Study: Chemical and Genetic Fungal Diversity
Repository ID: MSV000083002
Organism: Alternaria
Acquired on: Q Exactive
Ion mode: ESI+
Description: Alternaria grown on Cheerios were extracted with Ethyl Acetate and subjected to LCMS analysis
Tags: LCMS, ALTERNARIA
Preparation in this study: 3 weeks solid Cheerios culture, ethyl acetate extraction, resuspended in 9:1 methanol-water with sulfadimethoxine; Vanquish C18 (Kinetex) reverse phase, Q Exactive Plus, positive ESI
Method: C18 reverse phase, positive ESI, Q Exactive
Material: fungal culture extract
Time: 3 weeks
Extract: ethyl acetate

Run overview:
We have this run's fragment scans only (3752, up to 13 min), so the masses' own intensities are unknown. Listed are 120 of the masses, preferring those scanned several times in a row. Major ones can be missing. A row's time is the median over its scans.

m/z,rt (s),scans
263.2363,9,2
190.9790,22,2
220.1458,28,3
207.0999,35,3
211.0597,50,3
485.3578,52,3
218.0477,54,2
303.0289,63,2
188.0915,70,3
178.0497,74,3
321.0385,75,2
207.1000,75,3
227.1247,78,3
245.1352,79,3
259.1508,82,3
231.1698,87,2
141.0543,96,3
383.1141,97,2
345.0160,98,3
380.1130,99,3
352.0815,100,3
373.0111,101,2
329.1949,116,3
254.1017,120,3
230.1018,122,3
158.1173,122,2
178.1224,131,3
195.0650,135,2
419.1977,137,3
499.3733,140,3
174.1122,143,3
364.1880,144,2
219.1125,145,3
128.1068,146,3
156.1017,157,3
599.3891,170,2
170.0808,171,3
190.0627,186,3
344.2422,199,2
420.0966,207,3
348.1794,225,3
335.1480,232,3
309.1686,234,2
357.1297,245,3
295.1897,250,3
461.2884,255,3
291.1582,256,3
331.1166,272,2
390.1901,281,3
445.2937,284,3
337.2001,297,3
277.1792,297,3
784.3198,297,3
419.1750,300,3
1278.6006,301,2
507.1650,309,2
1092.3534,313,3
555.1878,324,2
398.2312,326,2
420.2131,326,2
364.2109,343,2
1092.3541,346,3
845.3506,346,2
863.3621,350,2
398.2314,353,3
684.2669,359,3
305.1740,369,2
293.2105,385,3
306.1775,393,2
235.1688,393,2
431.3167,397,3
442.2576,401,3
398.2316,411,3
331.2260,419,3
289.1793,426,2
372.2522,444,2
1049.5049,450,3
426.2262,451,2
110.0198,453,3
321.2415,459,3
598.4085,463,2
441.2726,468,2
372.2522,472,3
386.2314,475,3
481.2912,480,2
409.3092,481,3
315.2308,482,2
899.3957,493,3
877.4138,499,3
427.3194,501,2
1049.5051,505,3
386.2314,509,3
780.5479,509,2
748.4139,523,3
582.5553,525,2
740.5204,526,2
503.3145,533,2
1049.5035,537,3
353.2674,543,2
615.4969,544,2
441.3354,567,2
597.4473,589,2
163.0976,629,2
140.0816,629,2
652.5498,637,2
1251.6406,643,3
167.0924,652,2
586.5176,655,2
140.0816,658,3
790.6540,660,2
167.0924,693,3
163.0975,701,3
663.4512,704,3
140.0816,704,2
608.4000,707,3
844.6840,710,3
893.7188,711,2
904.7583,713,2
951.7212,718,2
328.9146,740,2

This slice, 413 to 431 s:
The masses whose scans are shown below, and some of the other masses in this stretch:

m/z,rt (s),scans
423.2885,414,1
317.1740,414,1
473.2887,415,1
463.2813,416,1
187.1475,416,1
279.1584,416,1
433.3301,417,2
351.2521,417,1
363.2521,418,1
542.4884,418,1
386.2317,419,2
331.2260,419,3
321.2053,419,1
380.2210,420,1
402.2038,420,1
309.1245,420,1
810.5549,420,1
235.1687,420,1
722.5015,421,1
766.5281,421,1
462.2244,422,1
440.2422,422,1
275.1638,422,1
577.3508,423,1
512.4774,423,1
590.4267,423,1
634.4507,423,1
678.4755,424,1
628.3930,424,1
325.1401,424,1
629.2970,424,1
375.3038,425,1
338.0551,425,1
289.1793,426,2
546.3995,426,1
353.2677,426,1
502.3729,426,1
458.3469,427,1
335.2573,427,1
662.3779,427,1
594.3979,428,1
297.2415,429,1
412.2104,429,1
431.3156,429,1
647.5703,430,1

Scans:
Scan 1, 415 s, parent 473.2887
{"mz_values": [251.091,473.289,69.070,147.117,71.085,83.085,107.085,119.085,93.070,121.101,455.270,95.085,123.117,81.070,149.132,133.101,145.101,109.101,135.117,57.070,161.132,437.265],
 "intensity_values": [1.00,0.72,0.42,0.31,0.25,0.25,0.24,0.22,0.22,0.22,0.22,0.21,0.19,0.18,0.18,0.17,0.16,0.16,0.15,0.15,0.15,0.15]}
Ion formula C28H41O6+; adduct and structure open. Confidence 0.99.
Chance of each structure for C28H40O6 [M+H]+:
  Macrocarpal E, CC(C)CC(c1c(O)c(C=O)c(O)c(C=O)c1O)C1CCC(C)C2=CC(C(C)(C)O)CCC21C: 0.19
  CC(C)CC(=O)c1c(O)c(C=O)c(O)c(CC2(C)CC3C(C2)C(C)(O)CCC2C3C2(C)C)c1O: 0.10
  CC(C)CC(=O)c1c(O)c(C=O)c(O)c(CC2(C)CCC3C2=CC(C(C)(C)O)CCC3C)c1O: 0.06
  C=C1CCC(Cc2c(O)c(C=O)c(O)c(C(=O)CC(C)C)c2O)C2(C)CCC(C(C)(C)O)CC12: 0.06
  CC(C)CC(=O)c1c(O)c(C=O)c(O)c(CC2(C)CCC3C2C2C(CCC3(C)O)C2(C)C)c1O: 0.04
  other: 0.55
Peak assignments:
  57.070: C4H9+
  69.070: C5H9+
  71.085: C5H11+
  81.070: C6H9+
  83.085: C6H11+
  93.070: C7H9+
  95.085: C7H11+
  107.085: C8H11+
  109.101: C8H13+
  119.085: C9H11+
  121.101: C9H13+
  123.117: C9H15+
  133.101: C10H13+
  135.117: C10H15+
  145.101: C11H13+
  147.117: C11H15+
  149.132: C11H17+
  161.132: C12H17+
  251.091: C13H15O5+
  473.289: C28H41O6+ precursor

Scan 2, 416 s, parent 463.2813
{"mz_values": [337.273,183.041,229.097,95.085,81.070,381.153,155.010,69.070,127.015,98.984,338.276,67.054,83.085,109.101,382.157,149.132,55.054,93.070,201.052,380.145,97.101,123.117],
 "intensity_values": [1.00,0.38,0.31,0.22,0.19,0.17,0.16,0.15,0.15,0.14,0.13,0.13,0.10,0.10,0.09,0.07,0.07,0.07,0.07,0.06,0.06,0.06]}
Likely formula C23H43O7P ([M+H]+, ion C23H44O7P+). Confidence 0.94.
Chance of each structure for C23H43O7P [M+H]+:
  CCCCCC=CCC=CCCCCCCCC(=O)OCC(O)COP(=O)(O)OCC: 0.50
  CCCCCC=CCC=CCCCCCCCC(=O)OC(CO)COP(=O)(O)OCC (in silico): 0.03
  other: 0.47
Peak assignments:
  55.054: C4H7+
  67.054: C5H7+
  69.070: C5H9+
  81.070: C6H9+
  83.085: C6H11+
  93.070: C7H9+
  95.085: C7H11+
  97.101: C7H13+
  98.984: H4O4P+
  109.101: C8H13+
  123.117: C9H15+
  127.015: C2H8O4P+
  149.132: C11H17+
  155.010: C3H8O5P+
  183.041: C5H12O5P+
  201.052: C5H14O6P+
  337.273: C21H37O3+

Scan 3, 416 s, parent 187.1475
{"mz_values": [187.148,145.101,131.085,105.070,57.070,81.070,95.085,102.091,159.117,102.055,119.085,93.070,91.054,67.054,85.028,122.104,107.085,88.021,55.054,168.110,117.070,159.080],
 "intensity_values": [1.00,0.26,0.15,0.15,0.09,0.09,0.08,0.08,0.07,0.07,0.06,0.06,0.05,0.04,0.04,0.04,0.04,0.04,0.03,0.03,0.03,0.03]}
Ion formula C14H19+; adduct and structure open. Confidence 0.99.
Peak assignments:
  55.054: C4H7+
  57.070: C4H9+
  67.054: C5H7+
  81.070: C6H9+
  91.054: C7H7+ (loss of C7H12)
  93.070: C7H9+ (loss of C7H10)
  95.085: C7H11+ (loss of C7H8)
  105.070: C8H9+ (loss of C6H10)
  107.085: C8H11+ (loss of C6H8)
  117.070: C9H9+ (loss of C5H10)
  119.085: C9H11+ (loss of C5H8)
  131.085: C10H11+ (loss of C4H8)
  145.101: C11H13+ (loss of C3H6)
  159.117: C12H15+ (loss of C2H4)
  187.148: C14H19+ precursor

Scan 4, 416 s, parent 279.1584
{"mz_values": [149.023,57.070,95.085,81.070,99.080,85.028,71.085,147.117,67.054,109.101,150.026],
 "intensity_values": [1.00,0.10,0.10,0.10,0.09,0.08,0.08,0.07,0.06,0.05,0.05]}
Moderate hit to Dibutyl phthalate, CCCCOC(=O)c1ccccc1C(=O)OCCCC; C16H22O4 as [M+H]+. The formula is firmer than the structure.
Peak assignments:
  67.054: C5H7+
  81.070: C6H9+
  95.085: C7H11+
  109.101: C8H13+
  149.023: C8H5O3+

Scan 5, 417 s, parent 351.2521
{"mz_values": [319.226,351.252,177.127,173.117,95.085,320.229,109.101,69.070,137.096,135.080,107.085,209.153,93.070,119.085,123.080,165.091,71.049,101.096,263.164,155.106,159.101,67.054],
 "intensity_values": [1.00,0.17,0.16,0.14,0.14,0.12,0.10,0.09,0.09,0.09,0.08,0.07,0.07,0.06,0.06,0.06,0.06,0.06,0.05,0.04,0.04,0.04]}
Likely formula C21H34O4 ([M+H]+, ion C21H35O4+). Confidence 0.81.
Peak assignments:
  67.054: C5H7+
  69.070: C5H9+
  71.049: C4H7O+
  93.070: C7H9+
  95.085: C7H11+
  101.096: C6H13O+
  107.085: C8H11+
  109.101: C8H13+
  119.085: C9H11+
  123.080: C8H11O+
  135.080: C9H11O+
  137.096: C9H13O+
  155.106: C9H15O2+
  159.101: C8H15O3+
  165.091: C10H13O2+
  173.117: C9H17O3+
  177.127: C12H17O+
  209.153: C13H21O2+
  263.164: C16H23O3+ (loss of C5H12O)
  319.226: C20H31O3+ (loss of CH4O)
  351.252: C21H35O4+ precursor

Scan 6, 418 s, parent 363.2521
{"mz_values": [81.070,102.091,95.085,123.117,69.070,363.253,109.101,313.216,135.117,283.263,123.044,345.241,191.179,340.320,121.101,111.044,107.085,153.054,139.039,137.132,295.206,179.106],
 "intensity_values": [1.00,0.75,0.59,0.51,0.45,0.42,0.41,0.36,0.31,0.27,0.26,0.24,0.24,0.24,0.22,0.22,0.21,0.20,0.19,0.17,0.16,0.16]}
Likely formula C22H34O4 ([M+H]+, ion C22H35O4+). Confidence 0.87.
Peak assignments:
  69.070: C5H9+
  81.070: C6H9+
  95.085: C7H11+
  107.085: C8H11+
  109.101: C8H13+
  111.044: C6H7O2+
  121.101: C9H13+
  123.044: C7H7O2+
  123.117: C9H15+
  135.117: C10H15+
  137.132: C10H17+
  139.039: C7H7O3+
  153.054: C8H9O3+
  179.106: C11H15O2+
  191.179: C14H23+
  295.206: C21H27O+
  313.216: C21H29O2+
  345.241: C22H33O3+ (loss of H2O)
  363.253: C22H35O4+ precursor

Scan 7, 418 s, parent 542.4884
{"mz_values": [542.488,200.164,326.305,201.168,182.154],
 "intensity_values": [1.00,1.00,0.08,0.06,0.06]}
Ion formula probably C31H64N3O4+. Confidence 0.58.
Peak assignments:
  182.154: C11H20NO+
  200.164: C11H22NO2+
  326.305: C20H40NO2+
  542.488: C31H64N3O4+ precursor

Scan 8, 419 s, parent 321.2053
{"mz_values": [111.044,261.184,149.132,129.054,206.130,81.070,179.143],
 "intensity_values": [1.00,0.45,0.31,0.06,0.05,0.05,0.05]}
Ion formula C19H29O4+; adduct and structure open. Possibly formed in the source. Confidence 0.96.
Peak assignments:
  81.070: C6H9+
  111.044: C6H7O2+
  129.054: C6H9O3+
  149.132: C11H17+
  179.143: C12H19O+
  261.184: C17H25O2+ (loss of C2H4O2)

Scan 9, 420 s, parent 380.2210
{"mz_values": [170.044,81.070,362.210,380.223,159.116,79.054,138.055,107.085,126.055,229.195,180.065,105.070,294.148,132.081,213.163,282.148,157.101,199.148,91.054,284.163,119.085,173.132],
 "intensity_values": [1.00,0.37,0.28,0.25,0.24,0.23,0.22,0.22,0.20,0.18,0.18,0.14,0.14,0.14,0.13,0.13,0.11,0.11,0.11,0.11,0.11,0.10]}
Mass differences fit H2O to 362.210. Small ions: 173.132 C13H17+, 170.044 C7H8NO4+, 159.116 C12H15+, 157.101 C12H13+, 138.055 C7H8NO2+, 132.081 C9H10N+, 126.055 C6H8NO2+, 119.085 C9H11+, 107.085 C8H11+, 105.070 C8H9+, 91.054 C7H7+, 81.070 C6H9+, 79.054 C6H7+.

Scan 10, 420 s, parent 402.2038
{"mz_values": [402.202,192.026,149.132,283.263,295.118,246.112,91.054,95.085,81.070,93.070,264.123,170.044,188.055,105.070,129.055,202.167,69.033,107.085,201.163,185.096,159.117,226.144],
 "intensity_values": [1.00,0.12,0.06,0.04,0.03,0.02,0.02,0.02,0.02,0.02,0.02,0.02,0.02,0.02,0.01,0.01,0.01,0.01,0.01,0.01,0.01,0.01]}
Small ions: 170.044 C7H8NO4+, 159.117 C12H15+, 149.132 C11H17+, 129.055 C6H9O3+, 107.085 C8H11+, 105.070 C8H9+, 95.085 C7H11+, 93.070 C7H9+, 91.054 C7H7+, 81.070 C6H9+, 69.033 C4H5O+. Commonly read as 91.054 (benzyl or tropylium), though other structures fit.

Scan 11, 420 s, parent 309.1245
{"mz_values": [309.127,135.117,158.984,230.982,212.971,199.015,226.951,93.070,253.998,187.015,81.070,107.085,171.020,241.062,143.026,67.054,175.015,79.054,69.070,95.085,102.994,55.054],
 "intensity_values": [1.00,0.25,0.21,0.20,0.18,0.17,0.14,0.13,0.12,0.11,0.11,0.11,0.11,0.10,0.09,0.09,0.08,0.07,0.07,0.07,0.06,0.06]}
Mass differences fit C5H8 to 241.062. Small ions: 135.117 C10H15+, 107.085 C8H11+, 95.085 C7H11+, 93.070 C7H9+, 81.070 C6H9+, 79.054 C6H7+, 69.070 C5H9+, 67.054 C5H7+, 55.054 C4H7+.

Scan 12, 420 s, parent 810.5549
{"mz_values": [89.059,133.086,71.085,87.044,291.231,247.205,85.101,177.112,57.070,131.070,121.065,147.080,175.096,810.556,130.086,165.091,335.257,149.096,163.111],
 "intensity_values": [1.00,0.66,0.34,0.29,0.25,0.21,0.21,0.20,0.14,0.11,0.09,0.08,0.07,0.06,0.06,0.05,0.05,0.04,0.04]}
[M+NH4]+ of C41H76O14; a weak lead is CCCCCCCCCc1ccc(OCCOCCOCCOCCOCCOCCOCCOCCOCCOCCOCCOCCOCCO)cc1 or something close to it. Confidence 0.52.
Chance of each structure for C41H76O14 [M+NH4]+:
  CCCCCCCCCc1ccc(OCCOCCOCCOCCOCCOCCOCCOCCOCCOCCOCCOCCOCCO)cc1: 0.23
  CCCCCCC(C)(C)c1ccc(OCCOCCOCCOCCOCCOCCOCCOCCOCCOCCOCCOCCOCCO)cc1: 0.05
  CCC(C)CCC(CC)c1ccc(OCCOCCOCCOCCOCCOCCOCCOCCOCCOCCOCCOCCOCCO)cc1: 0.05
  CCCCCC(C)(CC)c1ccc(OCCOCCOCCOCCOCCOCCOCCOCCOCCOCCOCCOCCOCCO)cc1: 0.03
  other: 0.64
Peak assignments:
  57.070: C4H9+
  71.085: C5H11+
  85.101: C6H13+
  87.044: C4H7O2+
  89.059: C4H9O2+
  121.065: C8H9O+
  131.070: C6H11O3+
  133.086: C6H13O3+
  147.080: C10H11O+
  149.096: C10H13O+
  163.111: C11H15O+
  165.091: C10H13O2+
  175.096: C8H15O4+
  177.112: C8H17O4+
  247.205: C17H27O+
  291.231: C19H31O2+
  335.257: C21H35O3+
  810.556: C41H80NO14+ precursor

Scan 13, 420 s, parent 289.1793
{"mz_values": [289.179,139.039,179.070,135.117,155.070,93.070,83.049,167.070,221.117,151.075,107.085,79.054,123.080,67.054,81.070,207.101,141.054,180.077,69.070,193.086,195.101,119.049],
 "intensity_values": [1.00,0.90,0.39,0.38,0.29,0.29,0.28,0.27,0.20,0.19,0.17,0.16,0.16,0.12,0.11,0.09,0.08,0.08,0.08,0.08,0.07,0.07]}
Ion formula C18H25O3+; adduct and structure open. Confidence 1.00.
Peak assignments:
  67.054: C5H7+
  69.070: C5H9+
  79.054: C6H7+
  81.070: C6H9+
  83.049: C5H7O+
  93.070: C7H9+
  107.085: C8H11+
  119.049: C8H7O+
  123.080: C8H11O+
  135.117: C10H15+
  139.039: C7H7O3+
  141.054: C7H9O3+
  151.075: C9H11O2+
  155.070: C8H11O3+
  167.070: C9H11O3+
  179.070: C10H11O3+
  193.086: C11H13O3+ (loss of C7H12)
  195.101: C11H15O3+ (loss of C7H10)
  207.101: C12H15O3+ (loss of C6H10)
  221.117: C13H17O3+ (loss of C5H8)
  289.179: C18H25O3+ precursor

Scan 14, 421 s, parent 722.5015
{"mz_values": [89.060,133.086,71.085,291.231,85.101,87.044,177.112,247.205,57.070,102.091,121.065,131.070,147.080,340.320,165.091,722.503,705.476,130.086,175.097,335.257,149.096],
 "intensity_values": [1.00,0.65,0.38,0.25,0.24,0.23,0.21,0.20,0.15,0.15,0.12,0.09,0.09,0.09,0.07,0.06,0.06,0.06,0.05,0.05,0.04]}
[M+NH4]+ of C37H68O12; a weak lead is CCCCCCCCCc1ccc(OCCOCCOCCOCCOCCOCCOCCOCCOCCOCCOCCO)cc1 or something close to it. Confidence 0.52.
Chance of each structure for C37H68O12 [M+NH4]+:
  CCCCCCCCCc1ccc(OCCOCCOCCOCCOCCOCCOCCOCCOCCOCCOCCO)cc1: 0.37
  CCCCCCC(C)(C)c1ccc(OCCOCCOCCOCCOCCOCCOCCOCCOCCOCCOCCO)cc1: 0.11
  CCC(C)CCC(CC)c1ccc(OCCOCCOCCOCCOCCOCCOCCOCCOCCOCCOCCO)cc1: 0.06
  other: 0.46
Peak assignments:
  57.070: C4H9+
  71.085: C5H11+
  85.101: C6H13+
  87.044: C4H7O2+
  89.060: C4H9O2+
  121.065: C8H9O+
  131.070: C6H11O3+
  133.086: C6H13O3+
  147.080: C10H11O+
  149.096: C10H13O+
  165.091: C10H13O2+
  175.097: C8H15O4+
  177.112: C8H17O4+
  247.205: C17H27O+
  291.231: C19H31O2+
  335.257: C21H35O3+
  340.320: C21H42NO2+
  705.476: C37H69O12+ (loss of NH3)
  722.503: C37H72NO12+ precursor

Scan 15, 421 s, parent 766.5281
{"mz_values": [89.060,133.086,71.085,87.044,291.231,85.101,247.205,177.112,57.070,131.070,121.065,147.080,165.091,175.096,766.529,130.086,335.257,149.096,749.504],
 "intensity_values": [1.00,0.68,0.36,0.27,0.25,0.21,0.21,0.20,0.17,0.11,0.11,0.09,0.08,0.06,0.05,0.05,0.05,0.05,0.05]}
[M+NH4]+ of C39H72O13; a weak lead is CCCCCCCCCc1ccc(OCCOCCOCCOCCOCCOCCOCCOCCOCCOCCOCCOCCO)cc1 or something close to it. Confidence 0.52.
Chance of each structure for C39H72O13 [M+NH4]+:
  CCCCCCCCCc1ccc(OCCOCCOCCOCCOCCOCCOCCOCCOCCOCCOCCOCCO)cc1: 0.33
  CCCCCCC(C)(C)c1ccc(OCCOCCOCCOCCOCCOCCOCCOCCOCCOCCOCCOCCO)cc1: 0.04
  other: 0.63
Peak assignments:
  57.070: C4H9+
  71.085: C5H11+
  85.101: C6H13+
  87.044: C4H7O2+
  89.060: C4H9O2+
  121.065: C8H9O+
  131.070: C6H11O3+
  133.086: C6H13O3+
  147.080: C10H11O+
  149.096: C10H13O+
  165.091: C10H13O2+
  175.096: C8H15O4+
  177.112: C8H17O4+
  247.205: C17H27O+
  291.231: C19H31O2+
  335.257: C21H35O3+
  749.504: C39H73O13+ (loss of NH3)
  766.529: C39H76NO13+ precursor

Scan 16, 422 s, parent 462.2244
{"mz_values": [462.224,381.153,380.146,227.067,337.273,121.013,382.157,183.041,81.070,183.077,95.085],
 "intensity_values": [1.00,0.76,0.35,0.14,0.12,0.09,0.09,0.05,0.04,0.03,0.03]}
Formula candidates: C21H37NO8P+, score 0.47.

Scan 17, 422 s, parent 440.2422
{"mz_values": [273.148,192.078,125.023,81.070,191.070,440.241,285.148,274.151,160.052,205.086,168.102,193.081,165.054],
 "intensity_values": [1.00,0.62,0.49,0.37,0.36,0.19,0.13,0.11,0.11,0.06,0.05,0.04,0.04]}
Formula candidates: C26H34NO5+, score 0.87. If C26H34NO5+: fragment formulas: 285.148 C18H21O3+, 273.148 C17H21O3+, 205.086 C12H13O3+, 191.070 C11H11O3+, 168.102 C9H14NO2+, 165.054 C9H9O3+, 125.023 C6H5O3+, 81.070 C6H9+.

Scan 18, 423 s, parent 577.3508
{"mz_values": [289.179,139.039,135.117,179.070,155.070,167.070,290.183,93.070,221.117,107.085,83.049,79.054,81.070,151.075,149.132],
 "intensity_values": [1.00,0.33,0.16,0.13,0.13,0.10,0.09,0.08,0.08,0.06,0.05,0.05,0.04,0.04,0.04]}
Ion formula C36H49O6+; adduct and structure open. Confidence 0.94.
Peak assignments:
  79.054: C6H7+
  81.070: C6H9+
  83.049: C5H7O+
  93.070: C7H9+
  107.085: C8H11+
  135.117: C10H15+
  139.039: C7H7O3+
  149.132: C11H17+
  151.075: C9H11O2+
  155.070: C8H11O3+
  167.070: C9H11O3+
  179.070: C10H11O3+
  221.117: C13H17O3+
  289.179: C18H25O3+

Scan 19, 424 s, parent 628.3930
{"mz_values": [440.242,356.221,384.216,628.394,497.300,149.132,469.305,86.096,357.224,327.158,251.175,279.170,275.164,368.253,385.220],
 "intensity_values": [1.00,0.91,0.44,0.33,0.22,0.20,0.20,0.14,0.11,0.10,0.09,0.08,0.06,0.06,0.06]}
Formula candidates: C35H54N3O7+, score 0.83. Top candidate: [M+H]+ of C35H53N3O7. If C35H54N3O7+: fragment formulas: 497.300 C29H41N2O5+, 469.305 C28H41N2O4+, 440.242 C26H34NO5+, 384.216 C23H30NO4+, 368.253 C19H34N3O4+, 356.221 C22H30NO3+, 327.158 C20H23O4+, 279.170 C15H23N2O3+, 275.164 C17H23O3+, 251.175 C14H23N2O2+, 149.132 C11H17+, 86.096 C5H12N+.

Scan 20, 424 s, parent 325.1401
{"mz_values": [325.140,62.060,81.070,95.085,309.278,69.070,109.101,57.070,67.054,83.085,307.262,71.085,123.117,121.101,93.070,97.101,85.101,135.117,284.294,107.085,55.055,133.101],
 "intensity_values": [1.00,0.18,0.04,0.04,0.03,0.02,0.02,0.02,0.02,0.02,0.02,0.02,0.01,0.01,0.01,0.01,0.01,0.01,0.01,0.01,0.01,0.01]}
Ion formula C18H22NaO4+; adduct and structure open. This ion alone may not settle the call.

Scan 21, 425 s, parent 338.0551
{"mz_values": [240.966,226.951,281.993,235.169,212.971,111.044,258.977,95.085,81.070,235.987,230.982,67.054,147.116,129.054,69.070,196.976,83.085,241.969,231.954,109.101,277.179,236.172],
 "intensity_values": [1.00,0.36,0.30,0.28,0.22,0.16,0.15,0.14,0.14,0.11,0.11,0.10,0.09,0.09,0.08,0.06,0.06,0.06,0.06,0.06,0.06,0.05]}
Likely inorganic or metal-containing ion. This scan alone may not settle the call. Confidence 0.78.

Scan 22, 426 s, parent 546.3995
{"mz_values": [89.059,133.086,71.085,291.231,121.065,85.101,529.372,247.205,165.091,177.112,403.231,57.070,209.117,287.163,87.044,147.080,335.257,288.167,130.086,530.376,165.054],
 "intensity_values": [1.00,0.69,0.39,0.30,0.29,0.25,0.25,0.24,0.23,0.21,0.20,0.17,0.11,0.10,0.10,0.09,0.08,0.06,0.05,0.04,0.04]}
[M+NH4]+ of C29H52O8; a weak lead is CCCCCCCCCc1ccc(OCCOCCOCCOCCOCCOCCOCCO)cc1 or something close to it. Confidence 0.52. Likely class: Benzene and substituted derivatives.
Chance of each structure for C29H52O8 [M+NH4]+:
  CCCCCCCCCc1ccc(OCCOCCOCCOCCOCCOCCOCCO)cc1: 0.22
  CCCCCCC(C)(C)c1ccc(OCCOCCOCCOCCOCCOCCOCCO)cc1: 0.18
  other: 0.60
Peak assignments:
  57.070: C4H9+
  71.085: C5H11+
  85.101: C6H13+
  87.044: C4H7O2+
  121.065: C8H9O+
  147.080: C10H11O+
  165.054: C9H9O3+
  165.091: C10H13O2+
  209.117: C12H17O3+
  247.205: C17H27O+
  287.163: C18H23O3+
  291.231: C19H31O2+
  403.231: C20H35O8+
  529.372: C29H53O8+ (loss of NH3)

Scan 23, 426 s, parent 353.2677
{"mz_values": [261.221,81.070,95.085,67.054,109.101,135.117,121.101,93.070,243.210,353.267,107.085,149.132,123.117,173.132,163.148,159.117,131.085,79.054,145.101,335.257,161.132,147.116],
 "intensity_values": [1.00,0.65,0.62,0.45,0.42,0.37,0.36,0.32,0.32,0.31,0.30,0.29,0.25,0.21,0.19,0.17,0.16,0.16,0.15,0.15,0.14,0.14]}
[M+H]+ of MG 18:3, C21H36O4. Confidence 0.93.
Peak assignments:
  67.054: C5H7+
  79.054: C6H7+
  81.070: C6H9+
  93.070: C7H9+
  95.085: C7H11+
  107.085: C8H11+
  109.101: C8H13+
  121.101: C9H13+
  123.117: C9H15+
  131.085: C10H11+
  135.117: C10H15+
  145.101: C11H13+
  147.116: C11H15+
  149.132: C11H17+
  159.117: C12H15+
  161.132: C12H17+
  163.148: C12H19+
  173.132: C13H17+
  243.210: C18H27+
  261.221: C18H29O+ (loss of C3H8O3)
  335.257: C21H35O3+ (loss of H2O)
  353.267: C21H37O4+ precursor

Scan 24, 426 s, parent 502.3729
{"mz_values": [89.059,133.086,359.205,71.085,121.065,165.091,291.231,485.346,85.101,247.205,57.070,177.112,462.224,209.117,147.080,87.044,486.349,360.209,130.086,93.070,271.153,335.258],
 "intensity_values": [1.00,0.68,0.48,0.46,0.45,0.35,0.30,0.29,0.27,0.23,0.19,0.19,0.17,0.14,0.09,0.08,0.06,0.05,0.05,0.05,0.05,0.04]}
Likely formula C27H48O7 ([M+NH4]+, ion C27H52NO7+). Confidence 0.98. Likely class: Benzene and substituted derivatives.
Chance of each structure for C27H48O7 [M+NH4]+:
  CCCCCCC(C)(C)c1ccc(OCCOCCOCCOCCOCCOCCO)cc1: 0.21
  CCCCCCCCCc1ccc(OCCOCCOCCOCCOCCOCCO)cc1: 0.14
  other: 0.65
Peak assignments:
  57.070: C4H9+
  71.085: C5H11+
  85.101: C6H13+
  87.044: C4H7O2+
  93.070: C7H9+
  121.065: C8H9O+
  147.080: C10H11O+
  165.091: C10H13O2+
  209.117: C12H17O3+
  247.205: C17H27O+
  271.153: C14H23O5+
  359.205: C18H31O7+
  485.346: C27H49O7+ (loss of NH3)

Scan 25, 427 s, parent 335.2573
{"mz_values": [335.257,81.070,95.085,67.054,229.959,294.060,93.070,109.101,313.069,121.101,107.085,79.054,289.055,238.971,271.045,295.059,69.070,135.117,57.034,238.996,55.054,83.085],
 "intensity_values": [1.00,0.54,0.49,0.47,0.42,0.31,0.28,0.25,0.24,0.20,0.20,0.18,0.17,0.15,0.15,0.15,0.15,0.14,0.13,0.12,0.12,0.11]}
Comes out with scan 23, and the two masses fit one molecule, C21H36O4, as [M+H]+ there and [M+H-H2O]+ here. Tentatively the lipid MG 18:3 (C21H36O4, [M+H-H2O]+). Confidence 0.59.
Peak assignments:
  55.054: C4H7+
  57.034: C3H5O+
  67.054: C5H7+
  69.070: C5H9+
  79.054: C6H7+
  81.070: C6H9+
  83.085: C6H11+
  93.070: C7H9+
  95.085: C7H11+
  107.085: C8H11+
  109.101: C8H13+
  121.101: C9H13+
  135.117: C10H15+
  335.257: C21H35O3+ precursor

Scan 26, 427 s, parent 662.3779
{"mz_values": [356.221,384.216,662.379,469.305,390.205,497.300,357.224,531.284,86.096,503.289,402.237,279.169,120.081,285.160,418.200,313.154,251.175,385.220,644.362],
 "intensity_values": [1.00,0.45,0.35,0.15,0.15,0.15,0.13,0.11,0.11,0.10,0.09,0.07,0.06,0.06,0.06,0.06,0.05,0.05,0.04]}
Small ions: 120.081 C8H10N+, 86.096 C5H12N+. Formula candidates: C38H52N3O7+, score 0.19.

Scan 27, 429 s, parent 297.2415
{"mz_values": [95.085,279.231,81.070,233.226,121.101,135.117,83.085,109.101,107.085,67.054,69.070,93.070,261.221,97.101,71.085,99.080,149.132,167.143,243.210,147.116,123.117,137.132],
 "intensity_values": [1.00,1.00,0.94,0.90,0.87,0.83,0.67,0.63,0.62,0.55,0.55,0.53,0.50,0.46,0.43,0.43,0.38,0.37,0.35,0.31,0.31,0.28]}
Tentatively the lipid FA 18:2;O (C18H32O3, [M+H]+). Confidence 0.53.
Peak assignments:
  67.054: C5H7+
  69.070: C5H9+
  71.085: C5H11+
  81.070: C6H9+
  83.085: C6H11+
  93.070: C7H9+
  95.085: C7H11+
  97.101: C7H13+
  99.080: C6H11O+
  107.085: C8H11+
  109.101: C8H13+
  121.101: C9H13+
  123.117: C9H15+
  135.117: C10H15+
  137.132: C10H17+
  147.116: C11H15+
  149.132: C11H17+
  167.143: C11H19O+
  233.226: C17H29+ (loss of CH2O2 + H2O)
  243.210: C18H27+ (loss of 3 H2O)
  261.221: C18H29O+ (loss of 2 H2O)
  279.231: C18H31O2+ (loss of H2O)

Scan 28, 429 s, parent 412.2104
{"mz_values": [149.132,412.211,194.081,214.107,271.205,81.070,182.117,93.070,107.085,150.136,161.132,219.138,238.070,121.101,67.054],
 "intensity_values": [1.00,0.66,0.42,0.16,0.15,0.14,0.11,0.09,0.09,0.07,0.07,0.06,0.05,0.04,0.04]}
Ion formula probably C24H30NO5+. This ion alone may not settle the call. Confidence 0.74.
Peak assignments:
  67.054: C5H7+
  81.070: C6H9+
  93.070: C7H9+
  107.085: C8H11+
  121.101: C9H13+
  149.132: C11H17+
  161.132: C12H17+
  182.117: C10H16NO2+
  194.081: C10H12NO3+
  214.107: C10H16NO4+
  219.138: C14H19O2+
  238.070: C11H12NO5+
  271.205: C19H27O+
  412.211: C24H30NO5+ precursor

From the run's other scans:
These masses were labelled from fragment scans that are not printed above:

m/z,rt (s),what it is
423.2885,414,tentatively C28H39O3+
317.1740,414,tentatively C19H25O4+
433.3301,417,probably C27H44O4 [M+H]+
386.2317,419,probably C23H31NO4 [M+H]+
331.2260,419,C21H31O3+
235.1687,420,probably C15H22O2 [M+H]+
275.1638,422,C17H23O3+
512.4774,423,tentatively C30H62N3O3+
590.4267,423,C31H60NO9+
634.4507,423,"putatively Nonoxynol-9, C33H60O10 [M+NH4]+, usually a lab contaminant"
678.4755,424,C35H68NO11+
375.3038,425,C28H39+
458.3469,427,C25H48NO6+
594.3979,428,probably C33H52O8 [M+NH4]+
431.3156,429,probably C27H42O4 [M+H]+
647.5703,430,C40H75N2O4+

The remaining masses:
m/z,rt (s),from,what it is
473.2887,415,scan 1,C28H41O6+
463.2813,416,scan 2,probably C23H43O7P [M+H]+
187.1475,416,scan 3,C14H19+
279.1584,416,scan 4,"tentatively Dibutyl phthalate or an isomer, C16H22O4 [M+H]+, usually a lab contaminant"
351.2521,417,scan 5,probably C21H34O4 [M+H]+
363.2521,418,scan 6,probably C22H34O4 [M+H]+
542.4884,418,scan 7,tentatively C31H64N3O4+
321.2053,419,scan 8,C19H29O4+
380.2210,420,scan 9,no label
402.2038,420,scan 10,no label
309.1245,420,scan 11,no label
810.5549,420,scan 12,"tentatively CCCCCCCCCc1ccc(OCCOCCOCCOCCOCCOCCOCCOCCOCCOCCOCCOCCOCCO)cc1 or an isomer, C41H76O14 [M+NH4]+, usually a lab contaminant"
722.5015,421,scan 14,"tentatively CCCCCCCCCc1ccc(OCCOCCOCCOCCOCCOCCOCCOCCOCCOCCOCCO)cc1 or an isomer, C37H68O12 [M+NH4]+, usually a lab contaminant"
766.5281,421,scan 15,"tentatively CCCCCCCCCc1ccc(OCCOCCOCCOCCOCCOCCOCCOCCOCCOCCOCCOCCO)cc1 or an isomer, C39H72O13 [M+NH4]+, usually a lab contaminant"
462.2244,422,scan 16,no label
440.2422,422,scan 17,no label
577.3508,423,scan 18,C36H49O6+
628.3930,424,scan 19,no label
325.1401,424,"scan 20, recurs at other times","probably C18H22NaO4+ (perhaps background, or a peak's tail)"
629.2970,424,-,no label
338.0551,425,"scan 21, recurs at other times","probably an inorganic or metal-containing ion (perhaps background, or a peak's tail)"
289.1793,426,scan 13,C18H25O3+
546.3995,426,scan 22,"tentatively CCCCCCCCCc1ccc(OCCOCCOCCOCCOCCOCCOCCO)cc1 or an isomer, C29H52O8 [M+NH4]+, usually a lab contaminant"
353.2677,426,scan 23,"MG 18:3, C21H36O4 [M+H]+"
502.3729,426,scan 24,probably C27H48O7 [M+NH4]+
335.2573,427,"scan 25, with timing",probably [M+H-H2O]+ of the molecule that gives 353.2677 (MG 18:3)
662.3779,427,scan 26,no label
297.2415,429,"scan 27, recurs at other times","tentatively FA 18:2;O, C18H32O3 [M+H]+ (perhaps background, or a peak's tail)"
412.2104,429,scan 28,tentatively C24H30NO5+

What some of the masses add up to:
- At 426 s, 2 masses probably come from one molecule, MG 18:3 (C21H36O4): 353.2677 [M+H]+ and 335.2573 [M+H-H2O]+.